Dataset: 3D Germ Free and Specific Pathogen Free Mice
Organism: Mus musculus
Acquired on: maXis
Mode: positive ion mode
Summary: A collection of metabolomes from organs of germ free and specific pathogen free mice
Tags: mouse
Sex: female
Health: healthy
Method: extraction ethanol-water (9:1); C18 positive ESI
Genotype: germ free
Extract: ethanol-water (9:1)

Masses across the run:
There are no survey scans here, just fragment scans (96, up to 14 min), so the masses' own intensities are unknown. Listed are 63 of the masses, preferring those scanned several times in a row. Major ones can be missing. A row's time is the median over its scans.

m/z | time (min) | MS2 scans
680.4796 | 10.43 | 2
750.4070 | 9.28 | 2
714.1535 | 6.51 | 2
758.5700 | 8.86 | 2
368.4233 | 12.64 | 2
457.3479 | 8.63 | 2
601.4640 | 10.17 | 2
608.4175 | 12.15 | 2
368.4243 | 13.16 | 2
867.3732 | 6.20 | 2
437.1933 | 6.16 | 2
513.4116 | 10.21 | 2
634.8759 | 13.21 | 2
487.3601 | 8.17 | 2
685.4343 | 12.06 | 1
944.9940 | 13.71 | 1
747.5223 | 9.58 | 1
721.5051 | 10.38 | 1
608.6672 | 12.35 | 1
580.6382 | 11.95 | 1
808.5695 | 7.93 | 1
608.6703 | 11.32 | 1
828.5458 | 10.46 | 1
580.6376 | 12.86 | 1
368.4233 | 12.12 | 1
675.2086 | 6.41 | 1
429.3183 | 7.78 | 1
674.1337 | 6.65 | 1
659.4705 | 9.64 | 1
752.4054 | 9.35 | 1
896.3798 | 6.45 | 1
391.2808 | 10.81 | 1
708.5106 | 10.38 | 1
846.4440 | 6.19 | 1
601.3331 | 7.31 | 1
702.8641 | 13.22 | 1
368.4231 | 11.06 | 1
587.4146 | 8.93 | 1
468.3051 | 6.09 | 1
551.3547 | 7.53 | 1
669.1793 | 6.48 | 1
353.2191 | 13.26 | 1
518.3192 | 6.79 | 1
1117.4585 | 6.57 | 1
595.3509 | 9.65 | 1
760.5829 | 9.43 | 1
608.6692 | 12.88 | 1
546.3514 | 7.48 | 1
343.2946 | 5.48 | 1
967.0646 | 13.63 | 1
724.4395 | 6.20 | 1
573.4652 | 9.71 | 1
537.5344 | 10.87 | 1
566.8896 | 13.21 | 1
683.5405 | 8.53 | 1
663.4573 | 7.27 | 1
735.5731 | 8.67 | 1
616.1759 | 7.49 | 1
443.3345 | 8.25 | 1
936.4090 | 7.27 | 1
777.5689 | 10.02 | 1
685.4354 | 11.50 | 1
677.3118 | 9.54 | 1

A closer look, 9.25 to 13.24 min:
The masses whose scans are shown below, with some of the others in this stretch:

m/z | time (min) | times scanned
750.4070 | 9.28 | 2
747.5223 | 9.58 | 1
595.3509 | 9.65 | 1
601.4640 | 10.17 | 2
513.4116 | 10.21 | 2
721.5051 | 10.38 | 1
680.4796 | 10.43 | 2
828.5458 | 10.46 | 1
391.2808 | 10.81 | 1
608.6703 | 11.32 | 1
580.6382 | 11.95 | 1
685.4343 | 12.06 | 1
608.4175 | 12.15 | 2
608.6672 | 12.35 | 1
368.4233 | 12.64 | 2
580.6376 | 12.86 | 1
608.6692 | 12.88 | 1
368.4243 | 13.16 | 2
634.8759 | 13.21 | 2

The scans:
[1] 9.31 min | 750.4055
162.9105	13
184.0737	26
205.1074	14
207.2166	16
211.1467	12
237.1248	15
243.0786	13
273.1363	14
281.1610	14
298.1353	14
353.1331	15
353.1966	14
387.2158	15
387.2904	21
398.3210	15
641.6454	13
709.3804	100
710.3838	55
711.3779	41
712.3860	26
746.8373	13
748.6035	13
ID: Ion formula probably C39H60NO13+. The call may need more than this one scan.
Peak assignments: 712.3860: C36H58NO13+; 711.3779: C36H57NO13+•; 710.3838: C37H58O13+•; 709.3804: C37H57O13+; 387.2904: C25H39O3+; 387.2158: C23H31O5+; 353.1966: C19H29O6+; 353.1331: C28H17+; 298.1353: C22H18O+•; 281.1610: C12H25O7+; 273.1363: C16H19NO3+•; 205.1074: C9H17O5+

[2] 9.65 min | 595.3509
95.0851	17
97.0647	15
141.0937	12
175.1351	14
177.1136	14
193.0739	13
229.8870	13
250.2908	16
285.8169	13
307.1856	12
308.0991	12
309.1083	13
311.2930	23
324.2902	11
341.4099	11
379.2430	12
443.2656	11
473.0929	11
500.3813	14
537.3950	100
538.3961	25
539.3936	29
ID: Low-mass fragments fit 95.0851 C7H11+.

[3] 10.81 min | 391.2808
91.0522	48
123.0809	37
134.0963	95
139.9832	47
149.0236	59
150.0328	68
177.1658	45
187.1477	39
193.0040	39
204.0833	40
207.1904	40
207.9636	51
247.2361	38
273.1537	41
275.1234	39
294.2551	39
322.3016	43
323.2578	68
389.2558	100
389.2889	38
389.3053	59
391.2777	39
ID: Low-mass fragments fit 134.0963 C9H12N+, 123.0809 C8H11O+.

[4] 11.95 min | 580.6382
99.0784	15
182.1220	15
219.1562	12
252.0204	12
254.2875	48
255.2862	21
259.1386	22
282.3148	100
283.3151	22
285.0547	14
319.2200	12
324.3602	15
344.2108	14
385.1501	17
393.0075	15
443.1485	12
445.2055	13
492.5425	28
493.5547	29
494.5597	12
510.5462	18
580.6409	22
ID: Ion formula probably C39H82NO+. Some main peaks are unassigned, so the spectrum may be mixed.

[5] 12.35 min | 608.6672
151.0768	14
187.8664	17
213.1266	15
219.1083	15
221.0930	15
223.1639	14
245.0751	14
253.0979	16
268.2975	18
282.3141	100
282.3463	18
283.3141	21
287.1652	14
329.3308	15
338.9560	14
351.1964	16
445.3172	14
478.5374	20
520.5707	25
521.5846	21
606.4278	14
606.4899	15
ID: Ion formula probably C41H86NO+. This scan alone may not settle the call. Some main peaks are unassigned, so the spectrum may be mixed.

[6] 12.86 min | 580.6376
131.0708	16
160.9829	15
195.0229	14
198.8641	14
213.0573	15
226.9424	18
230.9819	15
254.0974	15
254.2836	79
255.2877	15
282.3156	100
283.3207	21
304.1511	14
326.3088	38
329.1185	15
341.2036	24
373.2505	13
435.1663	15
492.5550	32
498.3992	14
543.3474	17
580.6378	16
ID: Ion formula probably C39H82NO+. This scan alone may not settle the call.

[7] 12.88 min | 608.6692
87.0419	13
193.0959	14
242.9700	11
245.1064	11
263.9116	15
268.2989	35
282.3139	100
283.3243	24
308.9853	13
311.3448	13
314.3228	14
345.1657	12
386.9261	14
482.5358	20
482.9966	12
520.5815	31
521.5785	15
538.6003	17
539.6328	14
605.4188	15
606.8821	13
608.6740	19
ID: Ion formula probably C41H86NO+. Some main peaks are unassigned, so the spectrum may be mixed.

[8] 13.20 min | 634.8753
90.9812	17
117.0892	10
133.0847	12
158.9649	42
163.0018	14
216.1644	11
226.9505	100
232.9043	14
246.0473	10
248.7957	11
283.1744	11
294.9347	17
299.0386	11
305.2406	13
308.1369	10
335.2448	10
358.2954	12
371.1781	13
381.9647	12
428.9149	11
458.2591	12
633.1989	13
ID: Reads as salt cluster ion. This scan alone may not settle the call.

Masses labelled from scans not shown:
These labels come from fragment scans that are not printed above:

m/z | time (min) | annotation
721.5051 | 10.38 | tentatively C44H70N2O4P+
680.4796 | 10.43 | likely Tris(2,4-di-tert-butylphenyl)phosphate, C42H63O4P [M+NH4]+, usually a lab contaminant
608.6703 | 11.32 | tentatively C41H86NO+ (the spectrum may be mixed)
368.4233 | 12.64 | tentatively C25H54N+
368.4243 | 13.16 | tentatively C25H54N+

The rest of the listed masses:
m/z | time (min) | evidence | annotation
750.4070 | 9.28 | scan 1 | tentatively C39H60NO13+
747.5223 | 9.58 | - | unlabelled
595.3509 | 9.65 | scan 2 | unlabelled
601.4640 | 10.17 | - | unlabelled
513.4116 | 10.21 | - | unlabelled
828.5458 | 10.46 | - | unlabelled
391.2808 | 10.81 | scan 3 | unlabelled
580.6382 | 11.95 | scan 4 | tentatively C39H82NO+ (the spectrum may be mixed)
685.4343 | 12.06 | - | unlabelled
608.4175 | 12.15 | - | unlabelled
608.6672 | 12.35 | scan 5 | tentatively C41H86NO+ (the spectrum may be mixed)
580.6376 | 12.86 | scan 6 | tentatively C39H82NO+
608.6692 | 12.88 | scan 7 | tentatively C41H86NO+ (the spectrum may be mixed)
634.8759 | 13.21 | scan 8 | probably a salt cluster ion